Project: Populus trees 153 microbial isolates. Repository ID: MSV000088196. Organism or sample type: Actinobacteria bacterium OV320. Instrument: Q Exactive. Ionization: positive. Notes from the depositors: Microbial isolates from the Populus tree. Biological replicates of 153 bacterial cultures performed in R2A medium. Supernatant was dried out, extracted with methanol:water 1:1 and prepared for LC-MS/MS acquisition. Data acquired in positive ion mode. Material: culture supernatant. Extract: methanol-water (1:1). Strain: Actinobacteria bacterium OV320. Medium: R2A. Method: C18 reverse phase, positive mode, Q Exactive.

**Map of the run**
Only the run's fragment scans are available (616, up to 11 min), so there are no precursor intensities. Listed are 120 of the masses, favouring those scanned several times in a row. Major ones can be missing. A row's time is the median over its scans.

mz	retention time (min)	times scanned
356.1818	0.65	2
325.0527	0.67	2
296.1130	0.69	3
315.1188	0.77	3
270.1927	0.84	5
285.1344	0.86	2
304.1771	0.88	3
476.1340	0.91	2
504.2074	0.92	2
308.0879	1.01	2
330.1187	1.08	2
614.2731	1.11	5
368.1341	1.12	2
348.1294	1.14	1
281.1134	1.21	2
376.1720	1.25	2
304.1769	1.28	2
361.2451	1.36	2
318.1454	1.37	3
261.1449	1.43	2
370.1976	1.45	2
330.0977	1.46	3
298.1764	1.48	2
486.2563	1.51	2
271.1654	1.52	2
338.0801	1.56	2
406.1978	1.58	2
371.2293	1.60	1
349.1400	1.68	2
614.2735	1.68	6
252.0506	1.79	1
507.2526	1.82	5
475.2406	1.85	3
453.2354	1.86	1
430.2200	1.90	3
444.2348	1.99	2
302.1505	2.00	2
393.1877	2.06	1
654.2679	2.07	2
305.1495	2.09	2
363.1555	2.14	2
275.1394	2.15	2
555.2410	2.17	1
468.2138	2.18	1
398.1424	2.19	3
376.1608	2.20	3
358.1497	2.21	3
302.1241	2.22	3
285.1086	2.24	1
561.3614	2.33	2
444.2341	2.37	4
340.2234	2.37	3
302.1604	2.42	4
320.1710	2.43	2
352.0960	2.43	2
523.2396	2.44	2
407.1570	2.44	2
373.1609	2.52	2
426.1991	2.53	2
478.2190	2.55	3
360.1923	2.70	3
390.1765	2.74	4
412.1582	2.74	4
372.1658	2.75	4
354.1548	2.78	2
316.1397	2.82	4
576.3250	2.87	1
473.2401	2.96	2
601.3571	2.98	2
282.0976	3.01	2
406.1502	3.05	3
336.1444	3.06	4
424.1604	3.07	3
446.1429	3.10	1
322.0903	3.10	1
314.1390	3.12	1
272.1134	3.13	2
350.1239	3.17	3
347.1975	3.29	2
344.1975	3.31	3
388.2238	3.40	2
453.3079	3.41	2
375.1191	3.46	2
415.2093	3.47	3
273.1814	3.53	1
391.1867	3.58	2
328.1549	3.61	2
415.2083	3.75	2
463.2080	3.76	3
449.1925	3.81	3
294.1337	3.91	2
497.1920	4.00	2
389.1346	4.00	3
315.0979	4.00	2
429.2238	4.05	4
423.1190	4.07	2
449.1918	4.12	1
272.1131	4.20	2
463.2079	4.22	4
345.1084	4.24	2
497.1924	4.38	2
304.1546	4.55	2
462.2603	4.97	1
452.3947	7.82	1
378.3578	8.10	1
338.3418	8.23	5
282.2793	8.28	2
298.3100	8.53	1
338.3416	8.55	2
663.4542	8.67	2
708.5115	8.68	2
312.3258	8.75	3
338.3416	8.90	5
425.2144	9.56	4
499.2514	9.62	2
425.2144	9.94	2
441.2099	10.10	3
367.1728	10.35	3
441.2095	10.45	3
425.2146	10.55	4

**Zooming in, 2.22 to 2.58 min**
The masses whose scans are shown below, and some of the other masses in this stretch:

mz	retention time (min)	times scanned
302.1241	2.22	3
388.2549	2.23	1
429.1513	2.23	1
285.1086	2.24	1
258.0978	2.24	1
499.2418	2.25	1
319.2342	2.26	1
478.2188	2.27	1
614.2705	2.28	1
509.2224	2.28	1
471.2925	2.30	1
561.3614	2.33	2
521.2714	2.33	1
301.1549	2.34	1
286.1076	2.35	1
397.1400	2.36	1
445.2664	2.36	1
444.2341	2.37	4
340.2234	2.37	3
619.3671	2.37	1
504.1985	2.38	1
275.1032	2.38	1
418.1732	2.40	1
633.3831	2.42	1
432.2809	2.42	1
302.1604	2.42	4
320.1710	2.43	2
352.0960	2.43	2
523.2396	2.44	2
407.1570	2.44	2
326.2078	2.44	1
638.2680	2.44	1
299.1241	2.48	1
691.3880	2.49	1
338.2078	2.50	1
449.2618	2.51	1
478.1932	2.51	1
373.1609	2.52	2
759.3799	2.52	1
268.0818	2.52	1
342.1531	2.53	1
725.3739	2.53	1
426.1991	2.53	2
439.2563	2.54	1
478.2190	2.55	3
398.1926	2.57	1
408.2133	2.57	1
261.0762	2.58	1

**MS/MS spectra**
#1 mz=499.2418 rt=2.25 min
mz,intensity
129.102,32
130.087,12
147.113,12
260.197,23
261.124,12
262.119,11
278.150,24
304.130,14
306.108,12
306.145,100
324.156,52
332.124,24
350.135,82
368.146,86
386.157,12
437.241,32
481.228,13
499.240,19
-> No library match. Candidate ion formulas, none certain: C22H35N4O9+ 0.11. Small ions: 147.113 C6H15N2O2+, 130.087 C6H12NO2+.

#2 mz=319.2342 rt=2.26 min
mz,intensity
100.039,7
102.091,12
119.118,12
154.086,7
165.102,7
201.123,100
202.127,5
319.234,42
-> Likely formula C14H30N4O4 ([M+H]+, ion C14H31N4O4+).
Fragment ions: 100.039: C4H6NO2+; 102.091: C5H12NO+; 119.118: C5H15N2O+; 154.086: C8H12NO2+; 165.102: C9H13N2O+; 201.123: C9H17N2O3+; 319.234: C14H31N4O4+ precursor
Candidates for C14H30N4O4 [M+H]+, with the chance of each: NCCCCCN(O)C(=O)CCC(=O)NCCCCCNO (in silico), p=17%; NCCCCCN(O)C(=O)CCC(=O)N(O)CCCCCN (in silico), p=4%; other, p=79%

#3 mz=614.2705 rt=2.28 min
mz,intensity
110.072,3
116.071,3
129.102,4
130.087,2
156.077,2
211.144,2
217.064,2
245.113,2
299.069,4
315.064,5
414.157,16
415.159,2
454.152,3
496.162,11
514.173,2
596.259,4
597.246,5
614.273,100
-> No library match. Candidate ion formulas, none certain: C30H35F3N7O4+ 0.67; C31H40N3O10+ 0.30. Top candidate: [M+H]+ of C30H34F3N7O4. Assuming C30H35F3N7O4+: assigned product ions: 597.246 C30H32F3N6O4+, 596.259 C30H33F3N7O3+, 454.152 C28H19F3N3+, 245.113 C16H15F2+, 130.087 C6H12NO2+, 129.102 C6H13N2O+, 116.071 C5H10NO2+. Precursor loses NH3 to 597.246, H2O to 596.259.

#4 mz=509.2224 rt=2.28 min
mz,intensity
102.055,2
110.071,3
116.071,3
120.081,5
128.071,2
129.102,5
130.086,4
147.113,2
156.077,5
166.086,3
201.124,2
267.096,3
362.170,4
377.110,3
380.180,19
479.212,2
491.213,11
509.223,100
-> Likely formula C21H34N4O9 ([M+Na]+, ion C21H34N4NaO9+).
Fragment ions: 102.055: C4H8NO2+; 110.071: C5H8N3+; 116.071: C5H10NO2+; 120.081: C8H10N+; 128.071: C6H10NO2+; 129.102: C6H13N2O+; 130.086: C6H12NO2+; 147.113: C6H15N2O2+; 156.077: C6H10N3O2+; 166.086: C9H12NO2+; 201.124: C9H17N2O3+; 267.096: C10H16N2NaO5+; 380.180: C16H27N3NaO6+; 479.212: C20H32N4NaO8+; 491.213: C21H32N4NaO8+; 509.223: C21H34N4NaO9+ precursor

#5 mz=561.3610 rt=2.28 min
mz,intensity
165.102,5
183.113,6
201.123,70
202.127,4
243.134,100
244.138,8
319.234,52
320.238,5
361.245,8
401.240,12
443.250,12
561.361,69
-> Level 2: deferoxamine | C25H48N6O8 | [M+H]+ | CC(=O)N(O)CCCCCNC(=O)CCC(=O)N(O)CCCCCNC(=O)CCC(=O)N(O)CCCCCN. (Organic acids and derivatives > Carboxylic acids and derivatives).
Fragment ions: 165.102: C9H13N2O+; 183.113: C9H15N2O2+; 201.123: C9H17N2O3+; 319.234: C14H31N4O4+; 361.245: C16H33N4O5+; 401.240: C18H33N4O6+; 443.250: C20H35N4O7+; 561.361: C25H49N6O8+ precursor

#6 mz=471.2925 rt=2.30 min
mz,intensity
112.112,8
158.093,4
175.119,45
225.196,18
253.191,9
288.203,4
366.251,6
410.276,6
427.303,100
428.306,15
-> Tentative composition C20H43N2O10+. Another ion of the same compound would help confirm this.
Fragment ions: 112.112: C7H14N+; 225.196: C13H25N2O+; 253.191: C14H25N2O2+; 366.251: C17H36NO7+; 410.276: C19H40NO8+; 427.303: C19H43N2O8+

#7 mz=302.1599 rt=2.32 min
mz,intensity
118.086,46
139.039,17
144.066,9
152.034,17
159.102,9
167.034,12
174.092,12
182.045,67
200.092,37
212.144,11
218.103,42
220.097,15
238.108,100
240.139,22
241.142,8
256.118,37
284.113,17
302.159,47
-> Tentative composition C14H24NO6+. A better scan would help confirm this.
Fragment ions: 118.086: C5H12NO2+; 139.039: C7H7O3+; 144.066: C6H10NO3+; 152.034: C7H6NO3+; 159.102: C8H15O3+; 174.092: C11H12NO+; 200.092: C9H14NO4+; 218.103: C9H16NO5+; 220.097: C12H14NO3+; 238.108: C12H16NO4+; 256.118: C12H18NO5+; 302.159: C14H24NO6+ precursor

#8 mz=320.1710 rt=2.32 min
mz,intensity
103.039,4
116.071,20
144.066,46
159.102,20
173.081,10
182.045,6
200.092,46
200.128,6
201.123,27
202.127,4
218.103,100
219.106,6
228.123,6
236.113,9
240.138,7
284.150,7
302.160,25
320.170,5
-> Likely formula C14H25NO7 ([M+H]+, ion C14H26NO7+). Likely class: Carboxylic acids and derivatives.
Fragment ions: 103.039: C4H7O3+; 116.071: C5H10NO2+; 144.066: C6H10NO3+; 159.102: C8H15O3+; 173.081: C8H13O4+; 200.092: C9H14NO4+; 200.128: C10H18NO3+; 218.103: C9H16NO5+; 228.123: C11H18NO4+; 236.113: C9H18NO6+; 284.150: C14H22NO5+; 302.160: C14H24NO6+; 320.170: C14H26NO7+ precursor

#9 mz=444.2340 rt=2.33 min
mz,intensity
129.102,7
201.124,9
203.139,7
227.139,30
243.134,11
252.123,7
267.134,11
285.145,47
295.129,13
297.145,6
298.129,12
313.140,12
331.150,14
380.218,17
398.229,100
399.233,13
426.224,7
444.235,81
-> Likely formula C20H33N3O8 ([M+H]+, ion C20H34N3O8+).
Fragment ions: 129.102: C6H13N2O+; 201.124: C9H17N2O3+; 203.139: C9H19N2O3+; 227.139: C11H19N2O3+; 243.134: C11H19N2O4+; 252.123: C13H18NO4+; 267.134: C13H19N2O4+; 285.145: C13H21N2O5+; 295.129: C14H19N2O5+; 297.145: C14H21N2O5+; 298.129: C14H20NO6+; 313.140: C14H21N2O6+; 331.150: C14H23N2O7+; 380.218: C19H30N3O5+; 398.229: C19H32N3O6+; 426.224: C20H32N3O7+; 444.235: C20H34N3O8+ precursor

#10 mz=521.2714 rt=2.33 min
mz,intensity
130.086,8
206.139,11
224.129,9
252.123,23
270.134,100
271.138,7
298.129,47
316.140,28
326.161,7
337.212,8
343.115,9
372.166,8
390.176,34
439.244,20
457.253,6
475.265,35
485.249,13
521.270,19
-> Likely formula C23H40N2O11 ([M+H]+, ion C23H41N2O11+).
Fragment ions: 130.086: C6H12NO2+; 206.139: C9H20NO4+; 224.129: C12H18NO3+; 252.123: C13H18NO4+; 270.134: C13H20NO5+; 298.129: C14H20NO6+; 316.140: C14H22NO7+; 326.161: C16H24NO6+; 337.212: C18H29N2O4+; 372.166: C17H26NO8+; 390.176: C17H28NO9+; 439.244: C22H35N2O7+; 457.253: C22H37N2O8+; 475.265: C22H39N2O9+; 485.249: C23H37N2O9+; 521.270: C23H41N2O11+ precursor

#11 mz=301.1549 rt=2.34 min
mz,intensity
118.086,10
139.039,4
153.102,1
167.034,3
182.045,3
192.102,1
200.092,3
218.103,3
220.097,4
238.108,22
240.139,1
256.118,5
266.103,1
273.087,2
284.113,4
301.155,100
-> Ion formula C17H21N2O3+; adduct and structure open. A better scan would help confirm this.

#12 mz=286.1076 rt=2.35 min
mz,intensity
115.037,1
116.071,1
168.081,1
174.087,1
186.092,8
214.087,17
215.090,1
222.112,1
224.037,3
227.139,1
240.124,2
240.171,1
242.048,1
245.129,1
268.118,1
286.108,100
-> Tentative composition C16H16NO4+.
Fragment ions: 116.071: C5H10NO2+; 168.081: C12H10N+; 186.092: C12H12NO+; 214.087: C13H12NO2+; 286.108: C16H16NO4+ precursor

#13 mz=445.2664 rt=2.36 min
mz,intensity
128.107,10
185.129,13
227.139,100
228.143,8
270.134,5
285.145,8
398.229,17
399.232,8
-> Tentative composition C20H37N4O7+. A better scan would help confirm this.
Fragment ions: 128.107: C7H14NO+; 185.129: C9H17N2O2+; 227.139: C11H19N2O3+; 270.134: C13H20NO5+; 285.145: C13H21N2O5+; 398.229: C19H32N3O6+

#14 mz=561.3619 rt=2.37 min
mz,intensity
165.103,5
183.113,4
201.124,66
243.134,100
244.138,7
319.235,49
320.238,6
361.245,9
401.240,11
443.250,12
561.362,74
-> deferoxamine, C25H48N6O8, [M+H]+, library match (level 2). SMILES CC(=O)N(O)CCCCCNC(=O)CCC(=O)N(O)CCCCCNC(=O)CCC(=O)N(O)CCCCCN.
Fragment ions: 165.103: C9H13N2O+; 183.113: C9H15N2O2+; 201.124: C9H17N2O3+; 319.235: C14H31N4O4+; 361.245: C16H33N4O5+; 401.240: C18H33N4O6+; 443.250: C20H35N4O7+; 561.362: C25H49N6O8+ precursor

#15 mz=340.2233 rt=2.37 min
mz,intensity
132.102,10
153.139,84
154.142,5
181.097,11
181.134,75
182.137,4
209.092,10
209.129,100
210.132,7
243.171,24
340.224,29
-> Likely formula C17H29N3O4 ([M+H]+, ion C17H30N3O4+).
Fragment ions: 132.102: C6H14NO2+; 153.139: C9H17N2+; 181.097: C9H13N2O2+; 181.134: C10H17N2O+; 209.092: C10H13N2O3+; 209.129: C11H17N2O2+; 243.171: C12H23N2O3+; 340.224: C17H30N3O4+ precursor

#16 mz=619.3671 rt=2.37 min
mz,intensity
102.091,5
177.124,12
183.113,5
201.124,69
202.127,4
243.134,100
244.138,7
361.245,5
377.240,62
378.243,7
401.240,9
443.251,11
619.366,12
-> [M+H]+ of C27H50N6O10; a weak lead is CC(=O)N(O)CCCCCNC(=O)CCC(=O)N(O)CCCCCN(O)C(=O)CCC(=O)NCCCCCN(O)C(C)=O or something close to it. Likely class: Fatty Acyls.
Fragment ions: 102.091: C5H12NO+; 177.124: C7H17N2O3+; 183.113: C9H15N2O2+; 201.124: C9H17N2O3+; 361.245: C16H33N4O5+; 377.240: C16H33N4O6+; 443.251: C20H35N4O7+; 619.366: C27H51N6O10+ precursor

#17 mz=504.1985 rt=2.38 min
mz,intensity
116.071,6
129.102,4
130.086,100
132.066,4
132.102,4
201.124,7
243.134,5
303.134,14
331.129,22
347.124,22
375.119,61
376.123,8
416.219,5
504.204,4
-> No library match. Formula: undetermined. Small ions: 130.086 C6H12NO2+, 116.071 C5H10NO2+.

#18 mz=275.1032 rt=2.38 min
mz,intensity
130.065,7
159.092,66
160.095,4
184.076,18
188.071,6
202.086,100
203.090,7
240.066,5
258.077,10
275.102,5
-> Likely formula C14H14N2O4 ([M+H]+, ion C14H15N2O4+).
Fragment ions: 130.065: C9H8N+; 159.092: C10H11N2+; 184.076: C12H10NO+; 188.071: C11H10NO2+; 202.086: C12H12NO2+; 240.066: C14H10NO3+; 258.077: C14H12NO4+; 275.102: C14H15N2O4+ precursor
Candidates for C14H14N2O4 [M+H]+, with the chance of each: CC1(C(=O)O)NC(C(=O)O)Cc2c1[nH]c1ccccc21, p=31%; O=C(O)CC1NC(C(=O)O)Cc2c1[nH]c1ccccc21 (in silico), p=9%; 3-(1H-indol-3-yl)-2-(2-oxopropanoylamino)propanoic acid, CC(=O)C(=O)NC(Cc1c[nH]c2ccccc12)C(=O)O (in silico), p=3%; other, p=57%

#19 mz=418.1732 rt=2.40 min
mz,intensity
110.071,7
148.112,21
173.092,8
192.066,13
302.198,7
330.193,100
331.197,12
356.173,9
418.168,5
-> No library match. Formula: undetermined. Small ions: 148.112 C10H14N+.

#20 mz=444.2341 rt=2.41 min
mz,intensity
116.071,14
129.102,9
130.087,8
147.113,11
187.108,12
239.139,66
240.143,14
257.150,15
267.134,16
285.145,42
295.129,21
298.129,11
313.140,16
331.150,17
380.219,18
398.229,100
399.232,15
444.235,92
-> Likely formula C20H33N3O8 ([M+H]+, ion C20H34N3O8+). Likely class: Carboxylic acids and derivatives.
Fragment ions: 116.071: C5H10NO2+; 129.102: C6H13N2O+; 130.087: C6H12NO2+; 147.113: C6H15N2O2+; 187.108: C8H15N2O3+; 239.139: C12H19N2O3+; 257.150: C12H21N2O4+; 267.134: C13H19N2O4+; 285.145: C13H21N2O5+; 295.129: C14H19N2O5+; 298.129: C14H20NO6+; 313.140: C14H21N2O6+; 331.150: C14H23N2O7+; 380.219: C19H30N3O5+; 398.229: C19H32N3O6+; 444.235: C20H34N3O8+ precursor

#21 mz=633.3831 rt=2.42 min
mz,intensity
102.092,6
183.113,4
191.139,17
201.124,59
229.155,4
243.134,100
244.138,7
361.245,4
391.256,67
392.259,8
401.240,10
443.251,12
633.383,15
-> Likely formula C28H52N6O10 ([M+H]+, ion C28H53N6O10+).
Fragment ions: 102.092: C5H12NO+; 183.113: C9H15N2O2+; 191.139: C8H19N2O3+; 201.124: C9H17N2O3+; 229.155: C11H21N2O3+; 361.245: C16H33N4O5+; 391.256: C17H35N4O6+; 443.251: C20H35N4O7+; 633.383: C28H53N6O10+ precursor
Candidates for C28H52N6O10 [M+H]+, with the chance of each: CC(=O)N(O)CCCCCNC(=O)CCC(=O)N(O)CCCCCNC(=O)CCC(=O)N(O)CCCCCNC(=O)C(C)O (in silico), p=20%; other, p=80%

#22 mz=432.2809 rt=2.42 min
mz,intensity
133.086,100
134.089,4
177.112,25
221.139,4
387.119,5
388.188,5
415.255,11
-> [M+NH4]+ of C18H38O10, probably Nonaethylene glycol, OCCOCCOCCOCCOCCOCCOCCOCCOCCO. Likely class: Organooxygen compounds.
Fragment ions: 133.086: C6H13O3+; 177.112: C8H17O4+; 221.139: C10H21O5+; 415.255: C18H39O10+
Candidates for C18H38O10 [M+NH4]+, with the chance of each: Nonaethylene glycol, OCCOCCOCCOCCOCCOCCOCCOCCOCCO, p=89%; other, p=11%

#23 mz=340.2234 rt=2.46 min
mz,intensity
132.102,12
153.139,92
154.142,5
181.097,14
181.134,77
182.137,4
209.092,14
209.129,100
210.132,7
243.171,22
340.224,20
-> Likely formula C17H29N3O4 ([M+H]+, ion C17H30N3O4+).
Fragment ions: 132.102: C6H14NO2+; 153.139: C9H17N2+; 181.097: C9H13N2O2+; 181.134: C10H17N2O+; 209.092: C10H13N2O3+; 209.129: C11H17N2O2+; 243.171: C12H23N2O3+; 340.224: C17H30N3O4+ precursor

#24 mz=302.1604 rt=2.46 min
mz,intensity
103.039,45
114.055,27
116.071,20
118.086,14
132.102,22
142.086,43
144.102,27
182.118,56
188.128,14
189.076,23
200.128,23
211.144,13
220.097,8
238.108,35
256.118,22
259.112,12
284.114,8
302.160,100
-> Comes out with scan 8, and the two masses fit one molecule, C14H25NO7, as [M+H]+ there and [M+H-H2O]+ here. That would make the ion C14H24NO6+.
Fragment ions: 103.039: C4H7O3+; 114.055: C5H8NO2+; 116.071: C5H10NO2+; 118.086: C5H12NO2+; 132.102: C6H14NO2+; 142.086: C7H12NO2+; 144.102: C7H14NO2+; 182.118: C10H16NO2+; 188.128: C9H18NO3+; 189.076: C8H13O5+; 200.128: C10H18NO3+; 220.097: C12H14NO3+; 238.108: C12H16NO4+; 256.118: C12H18NO5+; 302.160: C14H24NO6+ precursor

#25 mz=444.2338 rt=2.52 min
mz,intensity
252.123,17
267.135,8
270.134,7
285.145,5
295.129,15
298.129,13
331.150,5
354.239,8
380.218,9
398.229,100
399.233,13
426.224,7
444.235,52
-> Likely formula C20H33N3O8 ([M+H]+, ion C20H34N3O8+). Likely class: Carboxylic acids and derivatives.
Fragment ions: 252.123: C13H18NO4+; 267.135: C13H19N2O4+; 270.134: C13H20NO5+; 285.145: C13H21N2O5+; 295.129: C14H19N2O5+; 298.129: C14H20NO6+; 331.150: C14H23N2O7+; 354.239: C18H32N3O4+; 380.218: C19H30N3O5+; 398.229: C19H32N3O6+; 426.224: C20H32N3O7+; 444.235: C20H34N3O8+ precursor

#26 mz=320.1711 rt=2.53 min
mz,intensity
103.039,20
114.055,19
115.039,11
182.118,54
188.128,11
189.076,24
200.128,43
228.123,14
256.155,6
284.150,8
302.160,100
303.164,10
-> Likely formula C14H25NO7 ([M+H]+, ion C14H26NO7+).
Fragment ions: 103.039: C4H7O3+; 114.055: C5H8NO2+; 115.039: C5H7O3+; 182.118: C10H16NO2+; 188.128: C9H18NO3+; 189.076: C8H13O5+; 200.128: C10H18NO3+; 228.123: C11H18NO4+; 256.155: C13H22NO4+; 284.150: C14H22NO5+; 302.160: C14H24NO6+

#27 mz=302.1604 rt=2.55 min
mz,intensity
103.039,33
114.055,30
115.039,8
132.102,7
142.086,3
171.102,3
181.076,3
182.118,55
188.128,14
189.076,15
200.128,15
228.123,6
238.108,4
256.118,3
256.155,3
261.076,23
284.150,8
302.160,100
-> This mass peaks at the same time as that of scan 8, and the two masses fit one molecule, C14H25NO7, as [M+H]+ there and [M+H-H2O]+ here. So this ion is probably C14H24NO6+.
Fragment ions: 103.039: C4H7O3+; 114.055: C5H8NO2+; 115.039: C5H7O3+; 132.102: C6H14NO2+; 142.086: C7H12NO2+; 171.102: C9H15O3+; 182.118: C10H16NO2+; 188.128: C9H18NO3+; 189.076: C8H13O5+; 200.128: C10H18NO3+; 228.123: C11H18NO4+; 238.108: C12H16NO4+; 256.118: C12H18NO5+; 256.155: C13H22NO4+; 284.150: C14H22NO5+; 302.160: C14H24NO6+ precursor

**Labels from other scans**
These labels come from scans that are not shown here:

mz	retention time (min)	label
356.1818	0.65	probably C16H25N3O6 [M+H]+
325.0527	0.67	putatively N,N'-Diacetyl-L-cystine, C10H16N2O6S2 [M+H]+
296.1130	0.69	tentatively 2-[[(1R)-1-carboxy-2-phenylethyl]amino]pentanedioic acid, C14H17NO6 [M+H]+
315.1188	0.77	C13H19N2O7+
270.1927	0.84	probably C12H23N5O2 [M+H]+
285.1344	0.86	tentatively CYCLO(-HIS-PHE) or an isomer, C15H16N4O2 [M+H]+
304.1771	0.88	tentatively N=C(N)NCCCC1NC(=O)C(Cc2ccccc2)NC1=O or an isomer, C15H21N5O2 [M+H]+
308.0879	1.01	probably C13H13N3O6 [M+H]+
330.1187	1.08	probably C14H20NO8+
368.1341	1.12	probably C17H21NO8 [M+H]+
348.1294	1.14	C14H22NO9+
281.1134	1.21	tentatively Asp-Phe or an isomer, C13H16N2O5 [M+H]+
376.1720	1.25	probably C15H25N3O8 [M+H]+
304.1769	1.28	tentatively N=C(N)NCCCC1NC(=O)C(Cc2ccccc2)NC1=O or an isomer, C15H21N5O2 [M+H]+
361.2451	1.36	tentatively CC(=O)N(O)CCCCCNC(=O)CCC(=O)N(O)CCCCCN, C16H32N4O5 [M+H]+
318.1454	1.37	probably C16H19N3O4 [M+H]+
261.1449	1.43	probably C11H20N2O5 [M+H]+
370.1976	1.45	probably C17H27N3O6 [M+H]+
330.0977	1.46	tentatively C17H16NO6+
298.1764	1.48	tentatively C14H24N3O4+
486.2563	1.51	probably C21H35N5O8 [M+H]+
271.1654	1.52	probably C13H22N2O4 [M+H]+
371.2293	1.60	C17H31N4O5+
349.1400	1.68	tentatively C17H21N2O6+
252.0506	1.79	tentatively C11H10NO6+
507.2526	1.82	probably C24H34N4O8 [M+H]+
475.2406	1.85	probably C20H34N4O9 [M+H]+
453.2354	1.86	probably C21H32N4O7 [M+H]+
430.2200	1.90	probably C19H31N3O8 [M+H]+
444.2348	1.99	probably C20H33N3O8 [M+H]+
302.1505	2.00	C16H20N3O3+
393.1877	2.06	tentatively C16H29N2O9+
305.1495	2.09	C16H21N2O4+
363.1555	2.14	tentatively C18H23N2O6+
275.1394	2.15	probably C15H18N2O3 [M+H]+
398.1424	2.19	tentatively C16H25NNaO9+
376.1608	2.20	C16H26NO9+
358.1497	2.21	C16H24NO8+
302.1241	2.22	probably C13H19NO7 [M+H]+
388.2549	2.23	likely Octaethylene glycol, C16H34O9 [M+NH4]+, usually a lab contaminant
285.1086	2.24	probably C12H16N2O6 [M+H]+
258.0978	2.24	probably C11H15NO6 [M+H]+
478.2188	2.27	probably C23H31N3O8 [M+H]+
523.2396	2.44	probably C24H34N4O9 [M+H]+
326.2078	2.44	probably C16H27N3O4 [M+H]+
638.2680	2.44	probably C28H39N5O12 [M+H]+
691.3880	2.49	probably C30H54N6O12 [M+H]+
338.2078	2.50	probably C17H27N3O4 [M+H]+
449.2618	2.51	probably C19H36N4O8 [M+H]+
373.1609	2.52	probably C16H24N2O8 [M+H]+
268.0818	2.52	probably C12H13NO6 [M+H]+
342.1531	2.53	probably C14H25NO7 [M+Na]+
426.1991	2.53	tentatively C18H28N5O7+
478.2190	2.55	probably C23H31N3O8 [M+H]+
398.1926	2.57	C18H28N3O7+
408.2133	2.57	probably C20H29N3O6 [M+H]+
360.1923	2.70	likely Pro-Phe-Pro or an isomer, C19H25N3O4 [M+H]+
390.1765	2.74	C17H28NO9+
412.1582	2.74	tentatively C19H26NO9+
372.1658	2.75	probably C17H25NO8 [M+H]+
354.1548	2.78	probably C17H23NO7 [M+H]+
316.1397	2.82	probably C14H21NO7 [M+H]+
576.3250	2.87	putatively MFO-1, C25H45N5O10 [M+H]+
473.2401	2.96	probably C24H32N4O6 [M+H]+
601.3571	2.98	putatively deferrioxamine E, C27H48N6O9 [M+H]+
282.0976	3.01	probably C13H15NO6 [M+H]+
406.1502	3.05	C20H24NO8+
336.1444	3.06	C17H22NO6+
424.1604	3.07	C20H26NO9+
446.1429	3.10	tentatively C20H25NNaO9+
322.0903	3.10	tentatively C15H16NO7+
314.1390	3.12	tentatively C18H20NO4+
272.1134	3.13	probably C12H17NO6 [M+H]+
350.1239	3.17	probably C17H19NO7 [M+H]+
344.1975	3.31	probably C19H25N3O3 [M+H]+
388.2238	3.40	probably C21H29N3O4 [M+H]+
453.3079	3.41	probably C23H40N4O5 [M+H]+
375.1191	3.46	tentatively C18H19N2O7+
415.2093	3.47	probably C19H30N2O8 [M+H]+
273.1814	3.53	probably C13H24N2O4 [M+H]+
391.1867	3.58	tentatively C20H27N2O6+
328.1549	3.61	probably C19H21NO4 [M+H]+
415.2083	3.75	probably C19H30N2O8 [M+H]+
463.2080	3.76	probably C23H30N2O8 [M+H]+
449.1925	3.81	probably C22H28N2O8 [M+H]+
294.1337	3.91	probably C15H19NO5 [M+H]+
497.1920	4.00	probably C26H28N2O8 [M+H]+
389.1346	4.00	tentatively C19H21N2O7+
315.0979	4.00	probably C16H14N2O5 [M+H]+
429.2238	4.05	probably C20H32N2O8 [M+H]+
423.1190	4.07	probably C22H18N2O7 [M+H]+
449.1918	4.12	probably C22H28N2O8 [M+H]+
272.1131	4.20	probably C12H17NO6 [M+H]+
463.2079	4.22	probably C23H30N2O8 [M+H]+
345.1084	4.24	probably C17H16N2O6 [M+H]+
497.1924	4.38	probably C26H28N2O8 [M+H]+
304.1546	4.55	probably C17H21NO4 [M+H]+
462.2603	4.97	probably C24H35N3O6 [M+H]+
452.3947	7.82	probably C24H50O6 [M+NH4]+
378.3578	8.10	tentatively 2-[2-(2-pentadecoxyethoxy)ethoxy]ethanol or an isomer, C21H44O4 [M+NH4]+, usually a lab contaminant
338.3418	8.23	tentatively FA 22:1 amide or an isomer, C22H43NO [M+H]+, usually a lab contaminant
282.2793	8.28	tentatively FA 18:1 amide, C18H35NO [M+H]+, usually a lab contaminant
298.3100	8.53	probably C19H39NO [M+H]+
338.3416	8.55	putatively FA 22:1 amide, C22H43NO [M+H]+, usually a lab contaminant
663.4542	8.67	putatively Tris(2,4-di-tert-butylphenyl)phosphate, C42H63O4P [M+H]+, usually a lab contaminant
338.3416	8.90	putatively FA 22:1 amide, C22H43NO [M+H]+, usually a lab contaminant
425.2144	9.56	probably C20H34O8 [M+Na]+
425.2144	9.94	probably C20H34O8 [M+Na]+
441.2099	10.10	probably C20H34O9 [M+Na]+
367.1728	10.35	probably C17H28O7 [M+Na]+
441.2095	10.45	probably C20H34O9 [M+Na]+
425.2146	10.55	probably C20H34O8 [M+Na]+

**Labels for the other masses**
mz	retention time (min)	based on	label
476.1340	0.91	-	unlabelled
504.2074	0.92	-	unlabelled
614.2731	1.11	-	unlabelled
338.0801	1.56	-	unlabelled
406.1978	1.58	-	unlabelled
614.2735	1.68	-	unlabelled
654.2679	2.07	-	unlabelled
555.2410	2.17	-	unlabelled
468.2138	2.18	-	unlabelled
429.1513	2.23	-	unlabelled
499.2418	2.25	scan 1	unlabelled
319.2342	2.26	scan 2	probably C14H30N4O4 [M+H]+
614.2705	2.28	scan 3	unlabelled
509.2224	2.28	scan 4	probably C21H34N4O9 [M+Na]+
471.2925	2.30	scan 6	tentatively C20H43N2O10+
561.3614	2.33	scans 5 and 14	putatively deferoxamine, C25H48N6O8 [M+H]+
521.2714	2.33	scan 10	probably C23H40N2O11 [M+H]+
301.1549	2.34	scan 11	probably C17H21N2O3+
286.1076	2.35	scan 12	tentatively C16H16NO4+
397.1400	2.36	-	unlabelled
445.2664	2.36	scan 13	tentatively C20H37N4O7+
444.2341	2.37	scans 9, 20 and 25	probably C20H33N3O8 [M+H]+
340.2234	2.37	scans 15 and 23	probably C17H29N3O4 [M+H]+
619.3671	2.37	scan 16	tentatively CC(=O)N(O)CCCCCNC(=O)CCC(=O)N(O)CCCCCN(O)C(=O)CCC(=O)NCCCCCN(O)C(C)=O or an isomer, C27H50N6O10 [M+H]+
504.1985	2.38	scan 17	unlabelled
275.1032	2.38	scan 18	probably C14H14N2O4 [M+H]+
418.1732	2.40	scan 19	unlabelled
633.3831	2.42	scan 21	probably C28H52N6O10 [M+H]+
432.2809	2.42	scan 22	likely Nonaethylene glycol, C18H38O10 [M+NH4]+, usually a lab contaminant
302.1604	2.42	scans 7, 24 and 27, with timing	probably [M+H-H2O]+ of the molecule that gives 320.1710 (C14H25NO7)
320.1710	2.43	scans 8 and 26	probably C14H25NO7 [M+H]+
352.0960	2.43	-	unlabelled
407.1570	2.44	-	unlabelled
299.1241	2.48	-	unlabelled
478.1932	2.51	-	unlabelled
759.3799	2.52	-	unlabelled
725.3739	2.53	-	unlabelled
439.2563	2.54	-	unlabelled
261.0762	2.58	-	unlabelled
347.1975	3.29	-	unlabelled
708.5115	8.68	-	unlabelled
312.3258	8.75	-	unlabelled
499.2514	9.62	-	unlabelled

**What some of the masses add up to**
- At 2.43 min, 2 masses probably come from one molecule, C14H25NO7: 320.1710 [M+H]+ and 302.1604 [M+H-H2O]+.